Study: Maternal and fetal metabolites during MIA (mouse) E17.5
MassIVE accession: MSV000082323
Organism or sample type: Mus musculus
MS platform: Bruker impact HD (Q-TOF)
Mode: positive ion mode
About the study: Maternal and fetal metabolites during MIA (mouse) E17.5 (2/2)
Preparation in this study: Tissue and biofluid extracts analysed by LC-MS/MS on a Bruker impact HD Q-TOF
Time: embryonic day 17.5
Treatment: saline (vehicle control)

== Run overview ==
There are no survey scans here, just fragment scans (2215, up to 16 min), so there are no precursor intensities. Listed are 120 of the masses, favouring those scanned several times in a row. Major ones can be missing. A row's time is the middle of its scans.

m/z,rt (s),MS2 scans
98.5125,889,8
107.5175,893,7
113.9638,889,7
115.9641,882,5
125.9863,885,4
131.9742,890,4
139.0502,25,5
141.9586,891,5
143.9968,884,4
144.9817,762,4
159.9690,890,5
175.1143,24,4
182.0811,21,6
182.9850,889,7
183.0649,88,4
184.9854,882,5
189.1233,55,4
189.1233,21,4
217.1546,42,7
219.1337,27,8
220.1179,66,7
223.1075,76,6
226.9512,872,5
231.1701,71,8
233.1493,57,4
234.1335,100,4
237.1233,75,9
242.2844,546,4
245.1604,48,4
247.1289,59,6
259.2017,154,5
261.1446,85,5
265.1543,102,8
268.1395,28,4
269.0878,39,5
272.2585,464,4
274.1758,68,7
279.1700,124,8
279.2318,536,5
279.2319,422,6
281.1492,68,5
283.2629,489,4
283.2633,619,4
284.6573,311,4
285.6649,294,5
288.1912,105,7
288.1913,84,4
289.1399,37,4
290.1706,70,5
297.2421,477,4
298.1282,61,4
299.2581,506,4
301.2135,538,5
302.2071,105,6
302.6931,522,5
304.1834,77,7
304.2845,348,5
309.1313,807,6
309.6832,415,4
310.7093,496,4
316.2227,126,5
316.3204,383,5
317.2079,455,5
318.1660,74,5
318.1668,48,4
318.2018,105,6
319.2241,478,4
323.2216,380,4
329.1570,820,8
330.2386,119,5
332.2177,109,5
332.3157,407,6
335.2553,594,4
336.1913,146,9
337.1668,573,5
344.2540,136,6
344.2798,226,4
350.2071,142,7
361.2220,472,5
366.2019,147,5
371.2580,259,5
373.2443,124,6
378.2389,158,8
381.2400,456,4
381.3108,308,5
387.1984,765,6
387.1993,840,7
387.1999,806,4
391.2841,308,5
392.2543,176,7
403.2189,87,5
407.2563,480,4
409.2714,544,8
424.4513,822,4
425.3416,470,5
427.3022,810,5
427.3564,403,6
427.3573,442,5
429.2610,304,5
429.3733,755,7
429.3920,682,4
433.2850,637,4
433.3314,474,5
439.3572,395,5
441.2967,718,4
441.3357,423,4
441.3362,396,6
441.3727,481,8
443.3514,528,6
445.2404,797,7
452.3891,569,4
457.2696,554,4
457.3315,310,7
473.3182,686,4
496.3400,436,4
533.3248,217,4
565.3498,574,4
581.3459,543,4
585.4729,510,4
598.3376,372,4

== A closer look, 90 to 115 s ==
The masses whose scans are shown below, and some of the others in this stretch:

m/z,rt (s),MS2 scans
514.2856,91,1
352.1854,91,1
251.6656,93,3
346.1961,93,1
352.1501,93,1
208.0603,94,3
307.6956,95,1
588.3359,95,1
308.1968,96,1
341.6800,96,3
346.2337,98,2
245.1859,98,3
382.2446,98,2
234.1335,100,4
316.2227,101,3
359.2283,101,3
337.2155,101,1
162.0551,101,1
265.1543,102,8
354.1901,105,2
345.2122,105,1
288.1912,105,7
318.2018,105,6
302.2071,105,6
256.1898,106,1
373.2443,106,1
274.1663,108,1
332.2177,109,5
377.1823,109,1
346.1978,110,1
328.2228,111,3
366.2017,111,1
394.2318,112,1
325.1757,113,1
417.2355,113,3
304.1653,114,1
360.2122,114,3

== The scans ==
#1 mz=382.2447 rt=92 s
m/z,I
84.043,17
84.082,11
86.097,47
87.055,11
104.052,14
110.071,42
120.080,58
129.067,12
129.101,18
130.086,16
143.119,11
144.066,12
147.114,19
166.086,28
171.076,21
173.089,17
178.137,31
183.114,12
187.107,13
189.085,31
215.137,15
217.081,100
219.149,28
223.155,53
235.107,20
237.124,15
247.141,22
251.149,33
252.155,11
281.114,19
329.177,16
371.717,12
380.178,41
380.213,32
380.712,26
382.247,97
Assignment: Tentative composition C18H32N5O4+. A better scan would help confirm this. (p = 0.83).
Possible structures for C18H31N5O4 [M+H]+ (probability):
- CC(C)CC(N)C(=O)NC(Cc1cnc[nH]1)C(=O)NC(CC(C)C)C(=O)O: 0.12
- CC(C)CC(NC(=O)C(CC(C)C)NC(=O)C(N)Cc1cnc[nH]1)C(=O)O: 0.07
- CCC(C)C(NC(=O)C(Cc1cnc[nH]1)NC(=O)C(N)CC(C)C)C(=O)O: 0.05
- CCC(C)C(NC(=O)C(N)Cc1cnc[nH]1)C(=O)NC(CC(C)C)C(=O)O: 0.04
- CCC(C)C(N)C(=O)NC(Cc1cnc[nH]1)C(=O)NC(C(=O)O)C(C)CC: 0.04
- none of these: 0.68

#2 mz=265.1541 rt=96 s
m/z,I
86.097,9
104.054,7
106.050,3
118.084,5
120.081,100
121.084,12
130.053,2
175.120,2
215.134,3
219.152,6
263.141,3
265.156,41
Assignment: Tentative composition C14H21N2O3+. A better scan would help confirm this. (p = 0.73).
Possible structures for C14H20N2O3 [M+H]+ (probability):
- Phenylalanylvaline, CC(C)C(NC(=O)C(N)Cc1ccccc1)C(=O)O: 0.12
- none of these: 0.88

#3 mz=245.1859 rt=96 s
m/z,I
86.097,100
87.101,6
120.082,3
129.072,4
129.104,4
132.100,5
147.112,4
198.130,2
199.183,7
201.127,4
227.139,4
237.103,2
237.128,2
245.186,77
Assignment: Likely formula C12H24N2O3 ([M+H]+, ion C12H25N2O3+). (p = 0.93). Likely class: Carboxylic acids and derivatives. A better scan would help confirm this.
Possible structures for C12H24N2O3 [M+H]+ (probability):
- Isoleucylisoleucine, CCC(C)C(N)C(=O)NC(C(=O)O)C(C)CC: 0.05
- Leucylleucine, CC(C)CC(N)C(=O)NC(CC(C)C)C(=O)O: 0.05
- H-Leu-Ile-OH, CCC(C)C(NC(=O)C(N)CC(C)C)C(=O)O: 0.04
- H-Ile-Leu-OH, CCC(C)C(N)C(=O)NC(CC(C)C)C(=O)O: 0.04
- none of these: 0.82

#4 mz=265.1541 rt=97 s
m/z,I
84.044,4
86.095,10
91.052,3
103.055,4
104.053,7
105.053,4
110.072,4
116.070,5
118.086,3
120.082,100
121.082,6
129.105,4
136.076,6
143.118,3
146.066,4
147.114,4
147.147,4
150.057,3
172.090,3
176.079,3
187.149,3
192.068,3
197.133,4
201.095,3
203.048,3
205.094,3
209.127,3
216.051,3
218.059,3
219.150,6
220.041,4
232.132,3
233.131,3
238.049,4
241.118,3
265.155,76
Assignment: The ion is C14H21N2O3+. A better scan would help confirm this.

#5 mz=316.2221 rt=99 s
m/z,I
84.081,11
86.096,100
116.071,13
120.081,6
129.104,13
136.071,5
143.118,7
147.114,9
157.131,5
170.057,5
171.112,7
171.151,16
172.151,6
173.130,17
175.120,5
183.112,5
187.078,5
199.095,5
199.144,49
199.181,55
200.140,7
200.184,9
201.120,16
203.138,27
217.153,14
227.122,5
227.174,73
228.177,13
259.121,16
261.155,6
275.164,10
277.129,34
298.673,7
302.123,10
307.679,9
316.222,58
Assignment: Likely formula C15H29N3O4 ([M+H]+, ion C15H30N3O4+). A better scan would help confirm this. (p = 0.90)

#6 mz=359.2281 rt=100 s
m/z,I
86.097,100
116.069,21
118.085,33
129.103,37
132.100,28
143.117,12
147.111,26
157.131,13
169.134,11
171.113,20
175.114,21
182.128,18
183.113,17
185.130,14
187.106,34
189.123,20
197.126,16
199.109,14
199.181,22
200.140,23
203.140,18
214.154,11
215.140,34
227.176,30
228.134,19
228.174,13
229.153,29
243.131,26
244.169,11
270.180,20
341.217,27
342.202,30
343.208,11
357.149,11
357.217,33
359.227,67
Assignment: Neutral losses: NH3 to 342.202, H2O to 341.217. Assigned product ions: 342.202 C16H28N3O5+, 341.217 C16H29N4O4+, 129.103 C6H13N2O+, 86.097 C5H12N+. Tentative composition C16H31N4O5+. (p = 0.59)

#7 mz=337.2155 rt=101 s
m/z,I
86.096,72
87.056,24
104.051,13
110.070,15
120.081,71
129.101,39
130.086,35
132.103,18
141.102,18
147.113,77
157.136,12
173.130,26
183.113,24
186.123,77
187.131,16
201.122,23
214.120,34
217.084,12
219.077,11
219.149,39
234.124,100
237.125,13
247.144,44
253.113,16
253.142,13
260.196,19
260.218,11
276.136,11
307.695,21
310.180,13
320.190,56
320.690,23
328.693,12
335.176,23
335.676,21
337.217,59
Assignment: Low-mass fragments fit 147.113 C6H15N2O2+, 120.081 C8H10N+, 86.096 C5H12N+.

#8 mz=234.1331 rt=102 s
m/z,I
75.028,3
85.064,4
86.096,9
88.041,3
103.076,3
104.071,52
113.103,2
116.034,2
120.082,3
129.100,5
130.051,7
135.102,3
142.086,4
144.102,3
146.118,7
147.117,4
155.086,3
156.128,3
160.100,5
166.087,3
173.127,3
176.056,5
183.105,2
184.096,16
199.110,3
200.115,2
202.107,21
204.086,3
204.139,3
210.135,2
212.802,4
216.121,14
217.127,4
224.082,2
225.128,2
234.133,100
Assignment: Fragments: 202.107 C9H16NO4+, 184.096 C9H14NO3+, 104.071 C4H10NO2+. The ion is C10H20NO5+. (p = 0.95).
Possible structures for C10H19NO5 [M+H]+ (probability):
- Methyl pantothenate, COC(=O)CCNC(=O)C(O)C(C)(C)CO: 0.12
- Hopantenic acid, CC(C)(CO)C(O)C(=O)NCCCC(=O)O: 0.08
- none of these: 0.80

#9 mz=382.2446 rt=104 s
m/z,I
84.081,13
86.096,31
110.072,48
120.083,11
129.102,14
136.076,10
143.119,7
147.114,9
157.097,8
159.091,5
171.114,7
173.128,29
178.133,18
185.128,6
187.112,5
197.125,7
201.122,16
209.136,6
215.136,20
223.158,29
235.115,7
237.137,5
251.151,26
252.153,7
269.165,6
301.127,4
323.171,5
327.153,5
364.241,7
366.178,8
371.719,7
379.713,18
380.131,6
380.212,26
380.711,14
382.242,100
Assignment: Fragments: 251.151 C12H19N4O2+, 201.122 C9H17N2O3+, 178.133 C10H16N3+, 173.128 C8H17N2O2+, 110.072 C5H8N3+, 86.096 C5H12N+. The ion is C18H32N5O4+. (p = 0.94).
Possible structures for C18H31N5O4 [M+H]+ (probability):
- CC(C)CC(N)C(=O)NC(Cc1cnc[nH]1)C(=O)NC(CC(C)C)C(=O)O: 0.17
- CC(C)CC(NC(=O)C(CC(C)C)NC(=O)C(N)Cc1cnc[nH]1)C(=O)O: 0.10
- CCC(C)C(NC(=O)C(Cc1cnc[nH]1)NC(=O)C(N)CC(C)C)C(=O)O: 0.07
- CCC(C)C(NC(=O)C(N)Cc1cnc[nH]1)C(=O)NC(CC(C)C)C(=O)O: 0.06
- CCC(C)C(N)C(=O)NC(Cc1cnc[nH]1)C(=O)NC(C(=O)O)C(C)CC: 0.05
- none of these: 0.55

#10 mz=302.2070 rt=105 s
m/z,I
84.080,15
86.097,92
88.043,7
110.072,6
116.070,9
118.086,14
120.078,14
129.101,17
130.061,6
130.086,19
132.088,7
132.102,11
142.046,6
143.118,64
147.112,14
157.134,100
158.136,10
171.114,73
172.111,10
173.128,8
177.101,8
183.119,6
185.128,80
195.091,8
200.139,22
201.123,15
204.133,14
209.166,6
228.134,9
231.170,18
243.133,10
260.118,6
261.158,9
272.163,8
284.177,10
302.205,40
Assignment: Peaks explained: 185.128 C9H17N2O2+, 157.134 C8H17N2O+, 86.097 C5H12N+. Likely formula C14H27N3O4 ([M+H]+, ion C14H28N3O4+). (p = 0.95).
Possible structures for C14H27N3O4 [M+H]+ (probability):
- Ala-Leu-Val, CC(C)CC(NC(=O)C(C)N)C(=O)NC(C(=O)O)C(C)C: 0.17
- Ala-Ile-Val, CCC(C)C(NC(=O)C(C)N)C(=O)NC(C(=O)O)C(C)C: 0.09
- Ala-Val-Leu, CC(C)CC(NC(=O)C(NC(=O)C(C)N)C(C)C)C(=O)O: 0.03
- none of these: 0.71

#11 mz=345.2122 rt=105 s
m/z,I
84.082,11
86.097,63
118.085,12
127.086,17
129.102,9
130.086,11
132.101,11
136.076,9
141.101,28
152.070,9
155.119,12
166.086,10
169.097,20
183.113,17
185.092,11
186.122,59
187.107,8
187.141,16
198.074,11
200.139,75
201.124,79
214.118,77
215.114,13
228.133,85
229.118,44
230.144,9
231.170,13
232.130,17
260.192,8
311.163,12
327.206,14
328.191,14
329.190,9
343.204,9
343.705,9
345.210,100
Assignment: Low-mass fragments fit 169.097 C8H13N2O2+, 136.076 C8H10NO+, 130.086 C6H12NO2+, 129.102 C6H13N2O+, 86.097 C5H12N+.

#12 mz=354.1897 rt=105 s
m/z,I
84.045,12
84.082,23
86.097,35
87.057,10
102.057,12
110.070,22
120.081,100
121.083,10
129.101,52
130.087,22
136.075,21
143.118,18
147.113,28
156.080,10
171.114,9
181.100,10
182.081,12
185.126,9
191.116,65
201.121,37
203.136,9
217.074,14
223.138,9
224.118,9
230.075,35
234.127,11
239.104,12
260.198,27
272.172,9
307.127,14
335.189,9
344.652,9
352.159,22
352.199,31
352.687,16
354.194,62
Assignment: Low-mass fragments fit 147.113 C6H15N2O2+, 143.118 C7H15N2O+, 130.087 C6H12NO2+, 120.081 C8H10N+, 86.097 C5H12N+.

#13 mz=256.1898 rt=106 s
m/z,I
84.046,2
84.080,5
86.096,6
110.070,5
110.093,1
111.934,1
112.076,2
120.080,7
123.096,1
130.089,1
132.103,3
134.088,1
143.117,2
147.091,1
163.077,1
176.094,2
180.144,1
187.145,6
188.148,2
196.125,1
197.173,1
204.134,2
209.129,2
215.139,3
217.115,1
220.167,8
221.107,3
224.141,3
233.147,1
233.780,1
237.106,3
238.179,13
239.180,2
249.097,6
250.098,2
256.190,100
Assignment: Neutral losses: H2O to 238.179. Tentative composition C14H26NO3+. A better scan would help confirm this.

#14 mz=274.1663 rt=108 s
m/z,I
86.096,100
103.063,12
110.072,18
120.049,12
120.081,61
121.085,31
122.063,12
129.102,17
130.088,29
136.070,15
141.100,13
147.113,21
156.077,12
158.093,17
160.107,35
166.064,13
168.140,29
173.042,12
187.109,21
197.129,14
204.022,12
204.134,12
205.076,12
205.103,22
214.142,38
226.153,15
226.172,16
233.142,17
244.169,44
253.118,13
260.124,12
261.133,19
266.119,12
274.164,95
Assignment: Low-mass fragments fit 129.102 C6H13N2O+, 121.085 C5H13O3+, 86.096 C5H12N+.

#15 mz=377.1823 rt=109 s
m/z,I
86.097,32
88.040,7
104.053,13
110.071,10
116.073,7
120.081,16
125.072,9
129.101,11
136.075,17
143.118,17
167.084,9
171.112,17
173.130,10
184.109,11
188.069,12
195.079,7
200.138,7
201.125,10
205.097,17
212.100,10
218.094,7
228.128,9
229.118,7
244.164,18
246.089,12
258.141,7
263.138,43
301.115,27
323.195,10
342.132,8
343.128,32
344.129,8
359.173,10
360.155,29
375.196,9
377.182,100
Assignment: Neutral losses: NH3 to 360.155, H2O to 359.173. Low-mass fragments fit 143.118 C7H15N2O+, 136.075 C8H10NO+, 120.081 C8H10N+, 110.071 C5H8N3+, 86.097 C5H12N+.

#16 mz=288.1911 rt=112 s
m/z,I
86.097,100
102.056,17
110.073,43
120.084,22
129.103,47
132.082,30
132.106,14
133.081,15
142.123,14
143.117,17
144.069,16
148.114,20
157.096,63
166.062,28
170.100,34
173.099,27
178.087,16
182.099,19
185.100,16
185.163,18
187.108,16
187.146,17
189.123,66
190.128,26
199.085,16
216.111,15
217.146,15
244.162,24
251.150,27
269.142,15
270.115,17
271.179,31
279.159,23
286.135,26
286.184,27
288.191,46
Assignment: The ion is C13H26N3O4+. A better scan would help confirm this.

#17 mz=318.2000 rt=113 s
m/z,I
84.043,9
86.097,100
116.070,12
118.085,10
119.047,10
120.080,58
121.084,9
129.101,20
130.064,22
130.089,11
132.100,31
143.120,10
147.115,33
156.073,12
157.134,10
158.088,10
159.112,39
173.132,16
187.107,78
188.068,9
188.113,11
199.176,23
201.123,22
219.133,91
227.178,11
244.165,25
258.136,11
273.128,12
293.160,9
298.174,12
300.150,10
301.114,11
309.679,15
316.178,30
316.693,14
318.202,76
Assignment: Low-mass fragments fit 130.064 C9H8N+, 120.080 C8H10N+, 86.097 C5H12N+.

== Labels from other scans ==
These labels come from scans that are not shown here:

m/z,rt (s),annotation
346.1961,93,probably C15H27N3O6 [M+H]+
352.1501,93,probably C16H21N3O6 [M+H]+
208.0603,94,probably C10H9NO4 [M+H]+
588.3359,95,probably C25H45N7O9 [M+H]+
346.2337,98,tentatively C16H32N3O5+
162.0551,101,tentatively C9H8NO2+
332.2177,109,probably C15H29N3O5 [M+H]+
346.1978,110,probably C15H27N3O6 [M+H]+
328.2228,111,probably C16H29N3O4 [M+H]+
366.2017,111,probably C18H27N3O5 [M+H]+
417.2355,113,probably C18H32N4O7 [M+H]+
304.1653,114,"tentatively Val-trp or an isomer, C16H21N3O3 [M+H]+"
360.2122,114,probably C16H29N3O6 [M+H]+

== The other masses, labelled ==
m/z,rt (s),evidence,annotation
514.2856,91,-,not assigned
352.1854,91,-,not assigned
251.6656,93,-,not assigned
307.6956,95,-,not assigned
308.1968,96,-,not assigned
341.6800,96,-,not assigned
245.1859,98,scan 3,probably C12H24N2O3 [M+H]+
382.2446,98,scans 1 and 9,tentatively C18H32N5O4+
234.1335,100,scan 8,C10H20NO5+
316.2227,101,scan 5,probably C15H29N3O4 [M+H]+
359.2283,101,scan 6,tentatively C16H31N4O5+
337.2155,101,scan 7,not assigned
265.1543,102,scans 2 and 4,tentatively C14H21N2O3+
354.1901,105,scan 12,not assigned
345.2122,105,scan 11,not assigned
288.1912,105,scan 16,probably C13H26N3O4+
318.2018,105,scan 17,not assigned
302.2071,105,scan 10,probably C14H27N3O4 [M+H]+
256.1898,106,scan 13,tentatively C14H26NO3+
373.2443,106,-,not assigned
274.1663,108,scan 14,not assigned
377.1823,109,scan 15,not assigned
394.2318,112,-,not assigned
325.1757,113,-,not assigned